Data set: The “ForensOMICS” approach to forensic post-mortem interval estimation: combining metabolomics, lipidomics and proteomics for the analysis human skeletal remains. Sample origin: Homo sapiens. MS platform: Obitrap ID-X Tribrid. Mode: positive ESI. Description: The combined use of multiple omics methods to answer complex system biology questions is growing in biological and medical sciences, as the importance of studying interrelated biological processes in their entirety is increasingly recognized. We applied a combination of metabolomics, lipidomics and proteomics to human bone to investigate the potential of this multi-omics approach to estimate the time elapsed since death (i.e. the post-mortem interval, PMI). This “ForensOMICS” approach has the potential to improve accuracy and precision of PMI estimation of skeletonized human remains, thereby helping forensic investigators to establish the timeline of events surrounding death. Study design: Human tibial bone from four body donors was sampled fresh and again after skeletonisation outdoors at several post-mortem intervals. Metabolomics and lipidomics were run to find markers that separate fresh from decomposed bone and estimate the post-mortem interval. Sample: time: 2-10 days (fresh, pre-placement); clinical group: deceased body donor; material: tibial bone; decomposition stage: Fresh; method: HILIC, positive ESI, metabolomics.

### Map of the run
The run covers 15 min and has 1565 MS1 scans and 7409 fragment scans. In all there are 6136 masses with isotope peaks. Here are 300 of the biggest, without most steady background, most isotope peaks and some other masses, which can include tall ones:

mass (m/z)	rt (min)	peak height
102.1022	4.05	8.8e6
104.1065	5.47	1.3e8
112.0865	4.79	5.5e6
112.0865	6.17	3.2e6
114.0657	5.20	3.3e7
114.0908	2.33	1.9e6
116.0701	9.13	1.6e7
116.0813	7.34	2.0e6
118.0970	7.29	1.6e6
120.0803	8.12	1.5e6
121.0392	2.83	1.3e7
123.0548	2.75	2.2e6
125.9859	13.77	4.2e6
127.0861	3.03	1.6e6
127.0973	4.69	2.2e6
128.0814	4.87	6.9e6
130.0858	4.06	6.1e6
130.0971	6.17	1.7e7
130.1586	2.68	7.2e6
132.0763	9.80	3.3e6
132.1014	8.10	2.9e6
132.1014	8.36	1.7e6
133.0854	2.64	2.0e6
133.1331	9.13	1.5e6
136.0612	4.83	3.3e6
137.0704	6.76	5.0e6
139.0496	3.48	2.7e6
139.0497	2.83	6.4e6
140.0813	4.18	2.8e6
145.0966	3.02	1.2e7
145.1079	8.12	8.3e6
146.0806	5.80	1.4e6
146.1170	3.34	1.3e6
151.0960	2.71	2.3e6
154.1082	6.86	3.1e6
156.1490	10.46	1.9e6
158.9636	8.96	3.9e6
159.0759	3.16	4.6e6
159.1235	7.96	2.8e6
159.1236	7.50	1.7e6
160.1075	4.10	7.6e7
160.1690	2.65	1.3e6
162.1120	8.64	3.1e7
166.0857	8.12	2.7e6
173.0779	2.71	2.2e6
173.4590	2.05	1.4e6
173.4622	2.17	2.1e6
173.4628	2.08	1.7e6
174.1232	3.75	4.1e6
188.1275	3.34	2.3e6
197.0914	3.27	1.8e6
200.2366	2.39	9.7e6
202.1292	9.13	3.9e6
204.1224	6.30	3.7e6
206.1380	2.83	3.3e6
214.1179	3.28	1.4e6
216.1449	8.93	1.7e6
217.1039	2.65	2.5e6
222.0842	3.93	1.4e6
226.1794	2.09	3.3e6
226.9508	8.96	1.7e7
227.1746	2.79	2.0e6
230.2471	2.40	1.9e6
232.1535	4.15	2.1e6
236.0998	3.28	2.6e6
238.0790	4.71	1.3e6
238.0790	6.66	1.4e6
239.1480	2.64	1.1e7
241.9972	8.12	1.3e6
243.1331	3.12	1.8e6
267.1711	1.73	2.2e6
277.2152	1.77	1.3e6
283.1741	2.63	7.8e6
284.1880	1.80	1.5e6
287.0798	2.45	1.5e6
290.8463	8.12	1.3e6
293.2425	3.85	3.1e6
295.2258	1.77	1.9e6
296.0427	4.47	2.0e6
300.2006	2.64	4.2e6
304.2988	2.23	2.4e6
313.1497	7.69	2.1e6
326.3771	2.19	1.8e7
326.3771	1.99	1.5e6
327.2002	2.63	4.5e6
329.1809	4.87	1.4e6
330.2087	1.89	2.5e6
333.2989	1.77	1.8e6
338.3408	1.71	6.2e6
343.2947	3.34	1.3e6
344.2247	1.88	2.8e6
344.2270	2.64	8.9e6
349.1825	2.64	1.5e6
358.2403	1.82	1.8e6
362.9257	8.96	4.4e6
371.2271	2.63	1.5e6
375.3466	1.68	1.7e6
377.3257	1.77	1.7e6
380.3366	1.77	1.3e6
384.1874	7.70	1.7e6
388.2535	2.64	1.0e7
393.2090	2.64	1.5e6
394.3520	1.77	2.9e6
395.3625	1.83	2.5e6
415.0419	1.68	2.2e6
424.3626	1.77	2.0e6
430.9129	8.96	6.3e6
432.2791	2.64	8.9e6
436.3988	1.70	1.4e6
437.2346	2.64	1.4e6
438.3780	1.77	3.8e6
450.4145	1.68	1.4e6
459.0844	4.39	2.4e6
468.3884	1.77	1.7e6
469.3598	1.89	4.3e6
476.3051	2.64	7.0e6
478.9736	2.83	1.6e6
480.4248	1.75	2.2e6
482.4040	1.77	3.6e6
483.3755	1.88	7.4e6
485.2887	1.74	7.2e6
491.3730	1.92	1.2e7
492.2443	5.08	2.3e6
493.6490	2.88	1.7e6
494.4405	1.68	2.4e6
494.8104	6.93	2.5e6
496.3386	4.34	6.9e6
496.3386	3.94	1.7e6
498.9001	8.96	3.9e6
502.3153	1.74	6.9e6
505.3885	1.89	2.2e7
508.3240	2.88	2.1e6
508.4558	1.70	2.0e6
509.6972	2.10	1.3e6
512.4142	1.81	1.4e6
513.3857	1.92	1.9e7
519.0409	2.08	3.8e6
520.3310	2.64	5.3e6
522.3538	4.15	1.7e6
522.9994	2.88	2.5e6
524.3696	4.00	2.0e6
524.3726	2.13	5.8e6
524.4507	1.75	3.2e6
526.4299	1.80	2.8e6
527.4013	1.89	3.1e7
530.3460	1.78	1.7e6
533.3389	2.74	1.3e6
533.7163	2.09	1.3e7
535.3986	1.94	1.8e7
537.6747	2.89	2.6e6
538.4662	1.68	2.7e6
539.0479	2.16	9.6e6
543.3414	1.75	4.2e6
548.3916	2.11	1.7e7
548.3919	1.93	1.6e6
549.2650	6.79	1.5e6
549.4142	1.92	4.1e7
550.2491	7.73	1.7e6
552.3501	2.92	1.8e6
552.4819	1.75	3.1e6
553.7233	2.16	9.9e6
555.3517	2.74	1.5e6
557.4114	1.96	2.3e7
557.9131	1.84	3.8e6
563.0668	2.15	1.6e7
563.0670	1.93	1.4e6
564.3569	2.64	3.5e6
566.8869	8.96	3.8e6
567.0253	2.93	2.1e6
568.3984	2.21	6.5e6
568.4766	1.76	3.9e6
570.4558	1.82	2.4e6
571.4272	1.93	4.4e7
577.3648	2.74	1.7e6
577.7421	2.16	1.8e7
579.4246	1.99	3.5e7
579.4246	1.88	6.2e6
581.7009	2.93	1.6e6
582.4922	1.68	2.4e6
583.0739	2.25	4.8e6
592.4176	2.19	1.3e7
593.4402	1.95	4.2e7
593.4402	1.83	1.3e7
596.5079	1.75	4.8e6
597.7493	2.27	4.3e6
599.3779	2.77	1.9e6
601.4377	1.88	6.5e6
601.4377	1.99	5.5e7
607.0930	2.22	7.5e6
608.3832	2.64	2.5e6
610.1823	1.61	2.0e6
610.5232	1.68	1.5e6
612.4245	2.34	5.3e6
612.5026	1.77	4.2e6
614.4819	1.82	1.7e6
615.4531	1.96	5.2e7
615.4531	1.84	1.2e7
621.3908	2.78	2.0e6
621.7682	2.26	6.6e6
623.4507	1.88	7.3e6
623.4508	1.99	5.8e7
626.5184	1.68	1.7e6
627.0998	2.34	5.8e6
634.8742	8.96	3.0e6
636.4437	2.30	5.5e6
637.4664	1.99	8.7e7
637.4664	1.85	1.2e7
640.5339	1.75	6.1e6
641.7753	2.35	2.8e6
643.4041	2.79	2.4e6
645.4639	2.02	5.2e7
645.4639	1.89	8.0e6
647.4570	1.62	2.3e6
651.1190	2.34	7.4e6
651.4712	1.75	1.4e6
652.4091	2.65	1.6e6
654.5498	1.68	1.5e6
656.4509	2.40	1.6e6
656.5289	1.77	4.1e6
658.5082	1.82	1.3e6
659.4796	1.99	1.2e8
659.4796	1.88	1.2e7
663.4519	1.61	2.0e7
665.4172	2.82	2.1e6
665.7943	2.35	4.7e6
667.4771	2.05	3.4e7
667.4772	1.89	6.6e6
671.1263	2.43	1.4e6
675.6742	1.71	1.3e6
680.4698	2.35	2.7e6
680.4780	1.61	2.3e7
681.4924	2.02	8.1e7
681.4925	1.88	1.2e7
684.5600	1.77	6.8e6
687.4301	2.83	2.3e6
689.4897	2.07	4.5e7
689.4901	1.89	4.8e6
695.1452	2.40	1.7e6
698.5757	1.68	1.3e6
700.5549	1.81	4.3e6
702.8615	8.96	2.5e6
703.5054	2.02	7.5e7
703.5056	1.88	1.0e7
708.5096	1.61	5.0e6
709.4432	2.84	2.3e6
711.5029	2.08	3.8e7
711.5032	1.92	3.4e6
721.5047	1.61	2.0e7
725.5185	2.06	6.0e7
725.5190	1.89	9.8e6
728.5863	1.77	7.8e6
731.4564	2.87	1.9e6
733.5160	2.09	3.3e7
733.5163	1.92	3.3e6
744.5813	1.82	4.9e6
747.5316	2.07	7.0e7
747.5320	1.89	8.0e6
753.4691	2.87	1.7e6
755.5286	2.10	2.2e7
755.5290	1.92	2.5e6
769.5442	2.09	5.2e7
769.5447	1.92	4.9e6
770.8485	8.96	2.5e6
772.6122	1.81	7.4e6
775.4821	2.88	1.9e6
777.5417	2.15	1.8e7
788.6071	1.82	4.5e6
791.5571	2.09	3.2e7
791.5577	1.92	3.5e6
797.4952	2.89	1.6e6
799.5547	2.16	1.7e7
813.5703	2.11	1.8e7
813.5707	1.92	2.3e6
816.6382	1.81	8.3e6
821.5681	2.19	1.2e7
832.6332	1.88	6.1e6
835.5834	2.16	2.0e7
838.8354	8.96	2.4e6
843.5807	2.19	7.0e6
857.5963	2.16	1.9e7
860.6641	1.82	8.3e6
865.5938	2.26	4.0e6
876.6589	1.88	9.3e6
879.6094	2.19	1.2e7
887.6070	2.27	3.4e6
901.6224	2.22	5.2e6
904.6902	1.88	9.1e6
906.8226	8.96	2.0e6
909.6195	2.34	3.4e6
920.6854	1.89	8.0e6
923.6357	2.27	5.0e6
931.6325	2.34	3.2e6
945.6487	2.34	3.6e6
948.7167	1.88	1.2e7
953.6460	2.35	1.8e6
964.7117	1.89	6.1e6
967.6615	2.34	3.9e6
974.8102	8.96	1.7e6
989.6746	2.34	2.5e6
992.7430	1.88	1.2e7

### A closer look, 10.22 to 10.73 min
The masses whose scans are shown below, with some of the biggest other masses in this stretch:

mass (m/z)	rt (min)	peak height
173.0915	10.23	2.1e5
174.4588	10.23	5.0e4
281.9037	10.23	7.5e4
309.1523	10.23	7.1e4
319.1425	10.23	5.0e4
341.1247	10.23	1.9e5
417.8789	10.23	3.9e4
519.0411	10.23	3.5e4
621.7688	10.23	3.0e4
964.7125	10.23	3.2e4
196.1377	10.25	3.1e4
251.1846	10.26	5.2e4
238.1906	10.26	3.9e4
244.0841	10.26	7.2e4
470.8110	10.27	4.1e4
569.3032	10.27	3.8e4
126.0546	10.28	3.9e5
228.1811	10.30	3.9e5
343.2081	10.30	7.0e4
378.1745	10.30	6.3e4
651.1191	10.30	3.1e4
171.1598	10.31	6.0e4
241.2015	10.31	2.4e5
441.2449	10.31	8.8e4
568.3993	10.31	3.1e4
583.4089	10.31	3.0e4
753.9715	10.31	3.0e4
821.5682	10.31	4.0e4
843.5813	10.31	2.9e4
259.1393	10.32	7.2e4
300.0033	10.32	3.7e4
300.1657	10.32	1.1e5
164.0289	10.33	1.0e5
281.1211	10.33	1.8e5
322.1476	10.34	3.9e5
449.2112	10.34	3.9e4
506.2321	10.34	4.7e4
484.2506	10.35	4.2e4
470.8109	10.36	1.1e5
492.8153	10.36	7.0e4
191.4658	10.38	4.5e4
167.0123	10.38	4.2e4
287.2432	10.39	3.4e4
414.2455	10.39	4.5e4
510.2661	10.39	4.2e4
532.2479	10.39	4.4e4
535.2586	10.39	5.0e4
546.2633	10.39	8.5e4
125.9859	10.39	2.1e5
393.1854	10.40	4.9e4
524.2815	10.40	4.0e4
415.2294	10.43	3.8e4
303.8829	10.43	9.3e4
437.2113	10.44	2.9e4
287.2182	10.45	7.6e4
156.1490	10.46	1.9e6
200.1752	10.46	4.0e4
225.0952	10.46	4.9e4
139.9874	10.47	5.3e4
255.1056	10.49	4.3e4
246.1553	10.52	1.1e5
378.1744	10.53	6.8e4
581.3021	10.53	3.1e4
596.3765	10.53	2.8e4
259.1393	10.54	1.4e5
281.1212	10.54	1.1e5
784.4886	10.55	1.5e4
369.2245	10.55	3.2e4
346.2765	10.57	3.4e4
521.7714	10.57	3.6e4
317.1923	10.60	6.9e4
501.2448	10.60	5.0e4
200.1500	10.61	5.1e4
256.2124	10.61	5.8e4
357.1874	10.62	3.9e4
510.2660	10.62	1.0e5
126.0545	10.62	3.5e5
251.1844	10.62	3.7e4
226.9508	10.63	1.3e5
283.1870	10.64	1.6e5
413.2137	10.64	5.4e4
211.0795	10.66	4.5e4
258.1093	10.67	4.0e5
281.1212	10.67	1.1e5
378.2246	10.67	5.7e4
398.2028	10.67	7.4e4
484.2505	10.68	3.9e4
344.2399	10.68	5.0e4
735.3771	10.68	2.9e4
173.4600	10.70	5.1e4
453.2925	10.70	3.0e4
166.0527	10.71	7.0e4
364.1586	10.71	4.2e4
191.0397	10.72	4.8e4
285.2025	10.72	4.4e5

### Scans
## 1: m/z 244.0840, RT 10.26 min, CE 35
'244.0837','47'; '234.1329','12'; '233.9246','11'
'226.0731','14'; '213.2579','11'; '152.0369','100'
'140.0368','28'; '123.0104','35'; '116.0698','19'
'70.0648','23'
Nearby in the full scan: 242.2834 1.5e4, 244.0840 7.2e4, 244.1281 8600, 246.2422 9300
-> Ion C7H18NO6S+, likely [M+H]+ of C7H17NO6S; structure open. Estimated probability 0.97. Likely class: Organic sulfonic acids and derivatives.
Structure candidates for C7H17NO6S [M+H]+, most likely first:
- N-[tris(hydroxymethyl)methyl]-3-aminopropanesulfonic acid, O=S(=O)(O)CCCNC(CO)(CO)CO 0.32
- O=S(=O)(O)CCCNCC(O)C(O)CO (in silico) 0.07
- something else 0.61

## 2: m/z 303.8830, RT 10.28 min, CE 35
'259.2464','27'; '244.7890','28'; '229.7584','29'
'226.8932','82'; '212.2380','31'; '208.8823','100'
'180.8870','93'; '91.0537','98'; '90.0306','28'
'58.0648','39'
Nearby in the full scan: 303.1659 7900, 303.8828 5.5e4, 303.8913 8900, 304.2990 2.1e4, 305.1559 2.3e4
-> Reads as inorganic or metal-containing ion. Estimated probability 0.80.

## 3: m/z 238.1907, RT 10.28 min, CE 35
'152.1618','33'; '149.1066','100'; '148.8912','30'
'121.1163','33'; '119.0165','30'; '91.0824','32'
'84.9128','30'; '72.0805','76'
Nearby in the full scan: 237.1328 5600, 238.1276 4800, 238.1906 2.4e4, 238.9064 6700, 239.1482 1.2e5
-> Best ion formula, uncertain: C13H24N3O+. Some main peaks are unassigned, so the spectrum may be mixed.

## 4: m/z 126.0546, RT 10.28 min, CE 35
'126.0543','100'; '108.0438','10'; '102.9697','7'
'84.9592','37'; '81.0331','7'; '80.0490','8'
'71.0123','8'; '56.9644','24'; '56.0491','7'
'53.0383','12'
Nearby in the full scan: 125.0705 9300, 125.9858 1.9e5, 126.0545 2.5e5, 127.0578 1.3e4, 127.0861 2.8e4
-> Ion C6H8NO2+, likely [M+H]+ of C6H7NO2; structure open.

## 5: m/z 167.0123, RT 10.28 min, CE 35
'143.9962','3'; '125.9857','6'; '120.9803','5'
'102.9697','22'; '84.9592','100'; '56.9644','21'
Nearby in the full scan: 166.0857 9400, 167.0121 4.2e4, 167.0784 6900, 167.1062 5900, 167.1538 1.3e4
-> Reads as inorganic or metal-containing ion. Estimated probability 0.80.

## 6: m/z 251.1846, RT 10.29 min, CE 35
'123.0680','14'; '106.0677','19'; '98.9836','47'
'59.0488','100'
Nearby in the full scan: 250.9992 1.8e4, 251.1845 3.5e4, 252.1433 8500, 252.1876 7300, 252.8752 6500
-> Best ion formula, uncertain: C12H27O5+. A better scan would help confirm this. Estimated probability 0.81.
Structure candidates for C12H26O5 [M+H]+, most likely first:
- Tetrapropylene glycol, CC(O)COC(C)COC(C)COC(C)CO 0.29
- CC(O)COC(C)COCC(C)OCC(C)O 0.03
- something else 0.68

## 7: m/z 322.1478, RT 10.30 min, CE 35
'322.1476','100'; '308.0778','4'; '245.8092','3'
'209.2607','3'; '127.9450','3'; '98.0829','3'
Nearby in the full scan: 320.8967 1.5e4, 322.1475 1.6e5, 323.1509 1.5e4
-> Best ion formula, uncertain: C12H21N5NaO4+. A better scan would help confirm this.

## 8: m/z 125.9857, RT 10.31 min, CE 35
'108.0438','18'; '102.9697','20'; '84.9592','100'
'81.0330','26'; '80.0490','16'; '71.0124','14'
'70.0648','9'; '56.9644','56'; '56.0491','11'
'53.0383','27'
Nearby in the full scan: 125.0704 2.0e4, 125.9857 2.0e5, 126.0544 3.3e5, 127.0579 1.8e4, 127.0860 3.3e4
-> Unassigned. The spectrum may be mixed.

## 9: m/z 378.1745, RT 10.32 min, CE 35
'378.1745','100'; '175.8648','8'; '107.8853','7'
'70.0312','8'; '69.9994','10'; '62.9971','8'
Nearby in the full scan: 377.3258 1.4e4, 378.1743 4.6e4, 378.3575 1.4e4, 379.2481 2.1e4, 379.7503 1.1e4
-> Best ion formula, uncertain: C15H25N5NaO5+. This ion alone may not settle the call.

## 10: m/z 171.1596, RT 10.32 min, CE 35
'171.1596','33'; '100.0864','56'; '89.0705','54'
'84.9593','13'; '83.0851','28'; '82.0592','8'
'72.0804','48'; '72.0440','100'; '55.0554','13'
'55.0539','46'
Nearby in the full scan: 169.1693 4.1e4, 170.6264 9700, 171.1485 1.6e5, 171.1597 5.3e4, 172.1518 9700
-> No confident match or formula. The spectrum may be mixed.

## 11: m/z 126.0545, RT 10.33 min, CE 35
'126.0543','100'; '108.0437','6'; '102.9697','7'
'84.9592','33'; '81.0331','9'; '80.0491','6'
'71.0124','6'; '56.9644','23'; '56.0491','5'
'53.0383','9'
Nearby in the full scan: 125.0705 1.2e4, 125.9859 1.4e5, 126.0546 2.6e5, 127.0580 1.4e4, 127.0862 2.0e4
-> Peaks explained: 108.0437 C6H6NO+, 81.0331 C5H5O+, 80.0491 C5H6N+, 71.0124 C3H3O2+, 56.0491 C3H6N+, 53.0383 C4H5+. Ion C6H8NO2+, likely [M+H]+ of C6H7NO2; structure open.

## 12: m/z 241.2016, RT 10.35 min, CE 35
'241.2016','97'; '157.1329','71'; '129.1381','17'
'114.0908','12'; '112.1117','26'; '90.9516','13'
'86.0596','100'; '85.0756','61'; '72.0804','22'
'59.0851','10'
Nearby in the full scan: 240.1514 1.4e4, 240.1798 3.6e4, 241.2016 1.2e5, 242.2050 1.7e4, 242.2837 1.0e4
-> Fragments: 157.1329 C8H17N2O+, 86.0596 C4H8NO+, 85.0756 C4H9N2+. Ion C12H25N4O+, likely [M+H]+ of C12H24N4O; structure open. Estimated probability 0.94.

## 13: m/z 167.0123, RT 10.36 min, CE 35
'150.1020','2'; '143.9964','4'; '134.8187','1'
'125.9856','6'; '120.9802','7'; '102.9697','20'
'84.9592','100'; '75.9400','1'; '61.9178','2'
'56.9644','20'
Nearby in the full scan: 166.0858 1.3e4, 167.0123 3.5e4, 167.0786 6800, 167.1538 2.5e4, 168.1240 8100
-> Reads as inorganic or metal-containing ion. Estimated probability 0.80.

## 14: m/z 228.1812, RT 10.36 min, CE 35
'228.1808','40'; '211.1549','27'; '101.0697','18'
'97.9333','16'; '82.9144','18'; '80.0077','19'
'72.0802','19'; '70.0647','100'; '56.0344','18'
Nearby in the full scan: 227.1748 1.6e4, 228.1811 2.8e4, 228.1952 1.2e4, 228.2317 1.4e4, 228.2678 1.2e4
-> Fragment formulas: 211.1549 C10H19N4O+, 101.0697 C4H9N2O+, 72.0802 C4H10N+, 70.0647 C4H8N+. Ion C10H22N5O+, likely [M+H]+ of C10H21N5O; structure open. Estimated probability 0.77. The spectrum may be mixed.

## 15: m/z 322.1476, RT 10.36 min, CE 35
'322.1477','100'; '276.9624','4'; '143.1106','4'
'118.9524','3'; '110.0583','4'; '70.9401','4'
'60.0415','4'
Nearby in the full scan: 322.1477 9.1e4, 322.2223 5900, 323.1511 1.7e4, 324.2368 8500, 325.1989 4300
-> Best ion formula, uncertain: C12H21N5NaO4+. A better scan would help confirm this.

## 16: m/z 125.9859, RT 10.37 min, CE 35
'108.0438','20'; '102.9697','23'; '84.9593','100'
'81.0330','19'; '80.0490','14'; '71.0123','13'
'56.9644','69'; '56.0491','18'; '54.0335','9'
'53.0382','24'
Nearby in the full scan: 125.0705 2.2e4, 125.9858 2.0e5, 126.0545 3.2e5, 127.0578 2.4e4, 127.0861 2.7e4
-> Likely calcium adduct ion: CaC3H4NO2+. Estimated probability 0.65. The spectrum may be mixed.

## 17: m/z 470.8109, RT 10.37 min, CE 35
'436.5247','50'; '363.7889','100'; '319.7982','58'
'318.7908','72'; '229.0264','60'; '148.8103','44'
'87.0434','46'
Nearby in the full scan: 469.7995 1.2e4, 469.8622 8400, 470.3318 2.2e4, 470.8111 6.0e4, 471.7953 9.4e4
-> Reads as inorganic or metal-containing ion. Estimated probability 0.65.

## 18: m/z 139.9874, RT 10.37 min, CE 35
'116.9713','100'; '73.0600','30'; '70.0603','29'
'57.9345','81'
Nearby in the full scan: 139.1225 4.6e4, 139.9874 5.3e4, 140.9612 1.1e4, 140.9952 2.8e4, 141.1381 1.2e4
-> Reads as inorganic or metal-containing ion. A better scan would help confirm this. Estimated probability 0.78.

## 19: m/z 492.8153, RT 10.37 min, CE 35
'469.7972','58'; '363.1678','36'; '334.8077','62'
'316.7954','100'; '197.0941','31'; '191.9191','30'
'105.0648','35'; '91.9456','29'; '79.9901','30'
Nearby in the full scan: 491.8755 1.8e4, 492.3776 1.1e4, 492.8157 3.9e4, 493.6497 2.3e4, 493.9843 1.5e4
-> Reads as inorganic or metal-containing ion. Estimated probability 0.65.

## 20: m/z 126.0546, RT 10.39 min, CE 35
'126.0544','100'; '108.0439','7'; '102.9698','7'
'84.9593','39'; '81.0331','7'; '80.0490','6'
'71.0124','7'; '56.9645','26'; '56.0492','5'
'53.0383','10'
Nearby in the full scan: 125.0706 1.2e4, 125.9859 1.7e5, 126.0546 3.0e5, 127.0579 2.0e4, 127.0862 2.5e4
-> Fragment formulas: 108.0439 C6H6NO+, 53.0383 C4H5+. Ion C6H8NO2+, likely [M+H]+ of C6H7NO2; structure open.

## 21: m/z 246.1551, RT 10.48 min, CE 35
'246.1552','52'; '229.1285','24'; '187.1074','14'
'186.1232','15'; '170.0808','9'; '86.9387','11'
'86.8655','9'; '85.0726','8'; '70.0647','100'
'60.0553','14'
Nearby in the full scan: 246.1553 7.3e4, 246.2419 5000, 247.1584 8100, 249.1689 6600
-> Peaks explained: 229.1285 C9H17N4O3+, 186.1232 C8H16N3O2+, 70.0647 C4H8N+. Ion C9H20N5O3+, likely [M+H]+ of C9H19N5O3; structure open. Estimated probability 0.97. Likely class: Carboxylic acids and derivatives.
Structure candidates for C9H19N5O3 [M+H]+, most likely first:
- Arginylalanine, CC(NC(=O)C(N)CCCNC(=N)N)C(=O)O 0.10
- something else 0.90

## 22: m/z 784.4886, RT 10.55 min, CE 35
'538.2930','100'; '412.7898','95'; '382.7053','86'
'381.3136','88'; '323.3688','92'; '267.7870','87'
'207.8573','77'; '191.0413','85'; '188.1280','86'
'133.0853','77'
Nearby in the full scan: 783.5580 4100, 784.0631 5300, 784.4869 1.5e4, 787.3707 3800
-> Best ion formula, uncertain: C34H74NO18+. A better scan would help confirm this. Some main peaks are unassigned, so the spectrum may be mixed.

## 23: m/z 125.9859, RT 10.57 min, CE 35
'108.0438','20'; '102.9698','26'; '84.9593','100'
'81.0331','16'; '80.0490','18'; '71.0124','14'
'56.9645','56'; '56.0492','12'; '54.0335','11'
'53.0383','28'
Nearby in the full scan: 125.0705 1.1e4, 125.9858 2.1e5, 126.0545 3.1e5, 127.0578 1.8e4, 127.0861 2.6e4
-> Likely calcium adduct ion: CaC3H4NO2+. Estimated probability 0.65. The spectrum may be mixed.

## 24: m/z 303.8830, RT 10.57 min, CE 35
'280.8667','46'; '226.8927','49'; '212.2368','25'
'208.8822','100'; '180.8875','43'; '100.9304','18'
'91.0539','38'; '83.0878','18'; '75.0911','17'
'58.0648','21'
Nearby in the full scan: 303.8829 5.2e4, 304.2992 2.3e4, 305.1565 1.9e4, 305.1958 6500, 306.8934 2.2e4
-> Reads as inorganic or metal-containing ion. Estimated probability 0.80.

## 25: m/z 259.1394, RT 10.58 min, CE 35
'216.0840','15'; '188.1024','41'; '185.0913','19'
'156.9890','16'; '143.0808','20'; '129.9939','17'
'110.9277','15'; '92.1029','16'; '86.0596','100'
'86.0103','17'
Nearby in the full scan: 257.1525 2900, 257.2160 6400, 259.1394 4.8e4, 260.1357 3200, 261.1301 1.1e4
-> Ion C10H19N4O4+, likely [M+H]+ of C10H18N4O4; structure open. Estimated probability 0.93. Likely class: Carboxylic acids and derivatives. A better scan would help confirm this.
Structure candidates for C10H18N4O4 [M+H]+, most likely first:
- CC(N)C(=O)N1CC(O)CC1C(=O)NCC(N)=O (in silico) 0.21
- something else 0.79

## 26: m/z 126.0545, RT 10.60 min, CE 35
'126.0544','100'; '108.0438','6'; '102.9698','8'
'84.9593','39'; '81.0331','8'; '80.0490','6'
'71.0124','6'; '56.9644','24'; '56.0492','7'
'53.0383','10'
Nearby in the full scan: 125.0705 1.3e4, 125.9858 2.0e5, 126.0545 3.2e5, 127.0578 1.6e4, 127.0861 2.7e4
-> Ion C6H8NO2+, likely [M+H]+ of C6H7NO2; structure open.

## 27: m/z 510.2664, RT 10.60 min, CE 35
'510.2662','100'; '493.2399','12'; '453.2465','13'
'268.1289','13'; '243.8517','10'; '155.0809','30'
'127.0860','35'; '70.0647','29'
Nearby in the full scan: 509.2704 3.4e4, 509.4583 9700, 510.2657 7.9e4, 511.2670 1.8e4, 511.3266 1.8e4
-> Best ion formula, uncertain: C22H36N7O7+. Estimated probability 0.50.
Structure candidates for C22H35N7O7 [M+H]+, most likely first:
- CC(NC(=O)C1CCCN1C(=O)CNC(=O)C1CC(O)CN1C(=O)C1CCCN1C(=O)CN)C(N)=O (in silico) 0.13
- something else 0.87

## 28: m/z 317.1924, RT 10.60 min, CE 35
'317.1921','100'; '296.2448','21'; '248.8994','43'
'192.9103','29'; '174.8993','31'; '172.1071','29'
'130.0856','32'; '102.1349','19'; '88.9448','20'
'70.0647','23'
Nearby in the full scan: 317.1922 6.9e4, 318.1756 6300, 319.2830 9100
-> Best ion formula, uncertain: C12H25N6O4+. A better scan would help confirm this.

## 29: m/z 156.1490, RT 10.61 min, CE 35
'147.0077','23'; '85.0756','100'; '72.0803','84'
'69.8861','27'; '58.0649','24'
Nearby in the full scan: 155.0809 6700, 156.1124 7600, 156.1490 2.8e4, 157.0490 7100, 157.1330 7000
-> Ion C8H18N3+, likely [M+H]+ of C8H17N3; structure open. Estimated probability 0.74.
Structure candidates for C8H17N3 [M+H]+, most likely first:
- 1-Ethyl-3-(3-dimethylaminopropyl)carbodiimide, CCN=C=NCCCN(C)C 0.43
- 1,4-dimethyl-3-propyl-5,6-dihydro-1,2,4-triazine, CCCC1=NN(C)CCN1C 0.04
- N-ethyl-N-methyl-4,5,6,7-tetrahydro-1H-1,3-diazepin-2-amine, CCN(C)C1=NCCCCN1 0.03
- something else 0.50

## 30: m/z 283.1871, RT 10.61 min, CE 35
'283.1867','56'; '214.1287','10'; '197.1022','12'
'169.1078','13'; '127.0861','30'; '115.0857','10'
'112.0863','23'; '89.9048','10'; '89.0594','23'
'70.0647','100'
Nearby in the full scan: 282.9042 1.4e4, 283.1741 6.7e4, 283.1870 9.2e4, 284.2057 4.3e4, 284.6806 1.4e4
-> Ion C12H23N6O2+, likely [M+H]+ of C12H22N6O2; structure open. Estimated probability 0.84.

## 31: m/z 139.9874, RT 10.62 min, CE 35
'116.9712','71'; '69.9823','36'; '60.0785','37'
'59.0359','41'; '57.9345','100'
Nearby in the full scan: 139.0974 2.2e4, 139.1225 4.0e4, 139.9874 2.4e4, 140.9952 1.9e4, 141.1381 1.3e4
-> Reads as inorganic or metal-containing ion. Estimated probability 0.65.

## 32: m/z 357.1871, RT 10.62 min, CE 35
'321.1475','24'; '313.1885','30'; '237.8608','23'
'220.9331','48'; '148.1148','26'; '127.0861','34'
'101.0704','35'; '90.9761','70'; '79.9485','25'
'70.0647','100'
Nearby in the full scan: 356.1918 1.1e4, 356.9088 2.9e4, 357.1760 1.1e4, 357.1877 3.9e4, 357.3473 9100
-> No confident match or formula. The spectrum may be mixed.

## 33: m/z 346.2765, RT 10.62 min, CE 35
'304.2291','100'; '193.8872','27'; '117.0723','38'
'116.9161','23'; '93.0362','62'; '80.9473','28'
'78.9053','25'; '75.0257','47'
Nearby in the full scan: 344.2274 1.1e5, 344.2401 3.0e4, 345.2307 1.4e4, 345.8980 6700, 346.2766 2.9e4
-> Tentative formulas, best first: C19H40NO2S+ 0.11. Mass differences fit C3H6 to 304.2291.

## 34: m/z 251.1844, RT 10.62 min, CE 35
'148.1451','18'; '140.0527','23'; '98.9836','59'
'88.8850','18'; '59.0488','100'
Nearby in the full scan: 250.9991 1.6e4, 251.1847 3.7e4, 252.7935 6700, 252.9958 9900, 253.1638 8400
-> Ion formula C12H27O5+; adduct and structure open. A better scan would help confirm this.

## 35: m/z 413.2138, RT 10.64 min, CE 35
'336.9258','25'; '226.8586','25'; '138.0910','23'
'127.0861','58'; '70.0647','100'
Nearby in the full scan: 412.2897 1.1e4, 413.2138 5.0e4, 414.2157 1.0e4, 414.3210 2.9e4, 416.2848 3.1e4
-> Best ion formula, uncertain: C17H29N6O6+. A better scan would help confirm this. Estimated probability 0.79.
Structure candidates for C17H28N6O6 [M+H]+, most likely first:
- CC(=O)NCC(=O)NC(C)C(=O)NC(CCC(N)=O)C(=O)N1CCCC1C(N)=O (in silico) 0.10
- CC(=O)NC(CCC(N)=O)C(=O)N1CCCC1C(=O)NC(CCC(N)=O)C(N)=O (in silico) 0.03
- something else 0.87

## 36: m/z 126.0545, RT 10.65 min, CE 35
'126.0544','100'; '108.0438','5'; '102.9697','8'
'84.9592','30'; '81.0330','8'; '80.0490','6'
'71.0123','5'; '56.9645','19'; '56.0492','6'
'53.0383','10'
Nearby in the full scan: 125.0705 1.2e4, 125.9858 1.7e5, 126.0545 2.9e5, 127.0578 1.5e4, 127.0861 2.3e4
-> Ion C6H8NO2+, likely [M+H]+ of C6H7NO2; structure open.

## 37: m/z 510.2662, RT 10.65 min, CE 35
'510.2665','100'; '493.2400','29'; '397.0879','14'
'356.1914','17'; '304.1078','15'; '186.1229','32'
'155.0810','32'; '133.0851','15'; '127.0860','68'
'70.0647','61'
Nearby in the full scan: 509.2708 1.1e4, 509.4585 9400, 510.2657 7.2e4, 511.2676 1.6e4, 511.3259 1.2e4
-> Best ion formula, uncertain: C22H36N7O7+. Estimated probability 0.50.
Structure candidates for C22H35N7O7 [M+H]+, most likely first:
- CC(NC(=O)C1CCCN1C(=O)CNC(=O)C1CC(O)CN1C(=O)C1CCCN1C(=O)CN)C(N)=O (in silico) 0.13
- something else 0.87

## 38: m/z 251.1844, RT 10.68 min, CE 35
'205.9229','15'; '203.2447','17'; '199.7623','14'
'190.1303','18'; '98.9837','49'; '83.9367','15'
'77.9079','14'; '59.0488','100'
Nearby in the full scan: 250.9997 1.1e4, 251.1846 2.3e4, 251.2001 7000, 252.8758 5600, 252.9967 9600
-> Ion formula C12H27O5+; adduct and structure open. A better scan would help confirm this. Some main peaks are unassigned, so the spectrum may be mixed.

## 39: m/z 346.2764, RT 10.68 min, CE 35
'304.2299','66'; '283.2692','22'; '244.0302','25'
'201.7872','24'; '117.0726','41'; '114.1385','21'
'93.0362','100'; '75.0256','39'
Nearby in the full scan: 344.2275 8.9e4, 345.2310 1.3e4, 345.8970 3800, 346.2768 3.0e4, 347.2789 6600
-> Tentative formulas, best first: C19H40NO2S+ 0.19. Mass differences fit C3H6 to 304.2299.

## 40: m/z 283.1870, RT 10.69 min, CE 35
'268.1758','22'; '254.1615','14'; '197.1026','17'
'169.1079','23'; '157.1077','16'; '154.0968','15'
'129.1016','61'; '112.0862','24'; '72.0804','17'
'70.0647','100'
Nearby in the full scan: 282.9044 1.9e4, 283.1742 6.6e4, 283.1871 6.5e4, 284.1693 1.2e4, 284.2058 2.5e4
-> Ion C12H23N6O2+, likely [M+H]+ of C12H22N6O2; structure open. Estimated probability 0.79. Likely class: Carboxylic acids and derivatives. A better scan would help confirm this. The spectrum may be mixed.

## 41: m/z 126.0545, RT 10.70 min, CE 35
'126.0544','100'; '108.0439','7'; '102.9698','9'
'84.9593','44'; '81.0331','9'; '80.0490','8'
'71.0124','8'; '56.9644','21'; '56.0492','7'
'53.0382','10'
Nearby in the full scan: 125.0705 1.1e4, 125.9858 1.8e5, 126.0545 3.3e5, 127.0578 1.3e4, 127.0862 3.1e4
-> Assigned ions: 81.0331 C5H5O+, 80.0490 C5H6N+, 71.0124 C3H3O2+, 53.0382 C4H5+. Ion C6H8NO2+, likely [M+H]+ of C6H7NO2; structure open.

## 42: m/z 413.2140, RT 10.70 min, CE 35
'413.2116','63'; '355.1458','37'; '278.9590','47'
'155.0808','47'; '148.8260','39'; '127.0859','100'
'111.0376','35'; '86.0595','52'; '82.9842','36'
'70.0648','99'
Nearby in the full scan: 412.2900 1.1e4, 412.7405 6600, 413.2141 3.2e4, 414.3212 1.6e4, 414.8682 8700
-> Best ion formula, uncertain: C17H29N6O6+. A better scan would help confirm this. Estimated probability 0.79.
Structure candidates for C17H28N6O6 [M+H]+, most likely first:
- CC(=O)NCC(=O)NC(C)C(=O)NC(CCC(N)=O)C(=O)N1CCCC1C(N)=O (in silico) 0.10
- CC(=O)NC(CCC(N)=O)C(=O)N1CCCC1C(=O)NC(CCC(N)=O)C(N)=O (in silico) 0.03
- something else 0.87

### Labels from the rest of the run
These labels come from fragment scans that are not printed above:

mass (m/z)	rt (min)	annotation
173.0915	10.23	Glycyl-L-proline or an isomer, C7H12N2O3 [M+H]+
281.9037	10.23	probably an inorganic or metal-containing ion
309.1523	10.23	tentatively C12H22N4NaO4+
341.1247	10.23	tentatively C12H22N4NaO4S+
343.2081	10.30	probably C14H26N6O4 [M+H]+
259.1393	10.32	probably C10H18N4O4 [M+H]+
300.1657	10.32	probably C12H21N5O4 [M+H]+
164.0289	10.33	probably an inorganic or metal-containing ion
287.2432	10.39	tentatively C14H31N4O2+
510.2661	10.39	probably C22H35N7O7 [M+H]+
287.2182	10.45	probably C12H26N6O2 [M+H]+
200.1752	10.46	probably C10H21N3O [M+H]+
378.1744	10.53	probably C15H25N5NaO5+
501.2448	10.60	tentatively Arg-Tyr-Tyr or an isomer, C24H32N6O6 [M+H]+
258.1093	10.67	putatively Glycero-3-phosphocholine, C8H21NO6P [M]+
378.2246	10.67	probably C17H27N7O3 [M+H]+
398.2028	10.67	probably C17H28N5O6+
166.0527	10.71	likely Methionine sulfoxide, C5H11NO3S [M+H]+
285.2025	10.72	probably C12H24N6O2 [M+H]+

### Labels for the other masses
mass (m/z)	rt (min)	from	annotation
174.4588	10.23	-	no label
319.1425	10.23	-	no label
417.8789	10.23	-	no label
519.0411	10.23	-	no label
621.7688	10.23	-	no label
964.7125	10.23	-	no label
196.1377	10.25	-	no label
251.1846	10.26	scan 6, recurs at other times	tentatively C12H27O5+ (perhaps background, or a peak's tail)
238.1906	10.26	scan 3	tentatively C13H24N3O+ (the spectrum may be mixed)
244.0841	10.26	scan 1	probably C7H17NO6S [M+H]+
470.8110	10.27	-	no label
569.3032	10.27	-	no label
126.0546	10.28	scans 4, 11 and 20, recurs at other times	probably C6H7NO2 [M+H]+ (perhaps background, or a peak's tail)
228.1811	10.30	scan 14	probably C10H21N5O [M+H]+ (the spectrum may be mixed)
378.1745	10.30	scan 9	tentatively C15H25N5NaO5+
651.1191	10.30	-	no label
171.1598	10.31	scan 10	no label
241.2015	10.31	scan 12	probably C12H24N4O [M+H]+
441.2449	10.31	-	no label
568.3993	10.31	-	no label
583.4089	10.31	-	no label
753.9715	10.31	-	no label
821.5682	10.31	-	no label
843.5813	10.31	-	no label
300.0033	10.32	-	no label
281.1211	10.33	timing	probably [M+Na]+ of the molecule that gives 259.1393 (C10H18N4O4)
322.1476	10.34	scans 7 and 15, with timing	probably [M+Na]+ of the molecule that gives 300.1657 (C12H21N5O4)
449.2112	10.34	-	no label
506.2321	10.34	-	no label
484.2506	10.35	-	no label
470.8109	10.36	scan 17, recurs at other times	probably an inorganic or metal-containing ion (perhaps background, or a peak's tail)
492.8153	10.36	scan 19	probably an inorganic or metal-containing ion
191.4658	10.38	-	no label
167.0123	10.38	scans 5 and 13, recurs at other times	probably an inorganic or metal-containing ion (perhaps background, or a peak's tail)
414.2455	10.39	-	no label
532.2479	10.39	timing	probably [M+Na]+ of the molecule that gives 510.2661 (C22H35N7O7)
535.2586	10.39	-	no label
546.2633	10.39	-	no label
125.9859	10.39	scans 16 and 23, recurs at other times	probably a calcium adduct ion (perhaps background, or a peak's tail)
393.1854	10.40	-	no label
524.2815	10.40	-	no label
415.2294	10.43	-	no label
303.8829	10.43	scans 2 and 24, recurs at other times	probably an inorganic or metal-containing ion (perhaps background, or a peak's tail)
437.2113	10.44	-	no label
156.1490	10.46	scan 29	probably C8H17N3 [M+H]+
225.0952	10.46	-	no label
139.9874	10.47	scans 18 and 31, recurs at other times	probably an inorganic or metal-containing ion (perhaps background, or a peak's tail)
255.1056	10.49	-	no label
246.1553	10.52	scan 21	probably C9H19N5O3 [M+H]+
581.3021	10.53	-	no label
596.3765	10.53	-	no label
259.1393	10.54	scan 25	probably C10H18N4O4 [M+H]+
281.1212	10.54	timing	probably [M+Na]+ of the molecule that gives 259.1393 (C10H18N4O4)
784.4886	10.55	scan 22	tentatively C34H74NO18+ (the spectrum may be mixed)
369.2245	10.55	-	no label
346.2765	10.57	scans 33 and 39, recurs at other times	no label (perhaps background, or a peak's tail)
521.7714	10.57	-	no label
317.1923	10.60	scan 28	tentatively C12H25N6O4+
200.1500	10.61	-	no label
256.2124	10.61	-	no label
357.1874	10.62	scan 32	no label
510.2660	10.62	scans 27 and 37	tentatively C22H36N7O7+
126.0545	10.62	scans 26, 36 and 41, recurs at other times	probably C6H7NO2 [M+H]+ (perhaps background, or a peak's tail)
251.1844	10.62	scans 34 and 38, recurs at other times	probably C12H27O5+ (perhaps background, or a peak's tail)
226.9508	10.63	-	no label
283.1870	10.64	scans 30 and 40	probably C12H22N6O2 [M+H]+
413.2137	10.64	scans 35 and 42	tentatively C17H29N6O6+
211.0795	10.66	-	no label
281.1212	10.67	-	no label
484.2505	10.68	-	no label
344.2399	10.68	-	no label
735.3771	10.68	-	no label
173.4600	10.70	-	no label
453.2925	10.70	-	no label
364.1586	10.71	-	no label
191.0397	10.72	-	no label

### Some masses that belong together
- At 10.32 min, 2 masses probably come from one molecule, C12H21N5O4: 300.1657 [M+H]+ and 322.1476 [M+Na]+.
- At 10.32 min, 2 masses probably come from one molecule, C10H18N4O4: 259.1393 [M+H]+ and 281.1211 [M+Na]+.
- At 10.39 min, 2 masses probably come from one molecule, C22H35N7O7: 510.2661 [M+H]+ and 532.2479 [M+Na]+.
- At 10.54 min, 2 masses probably come from one molecule, C10H18N4O4: 259.1393 [M+H]+ and 281.1212 [M+Na]+.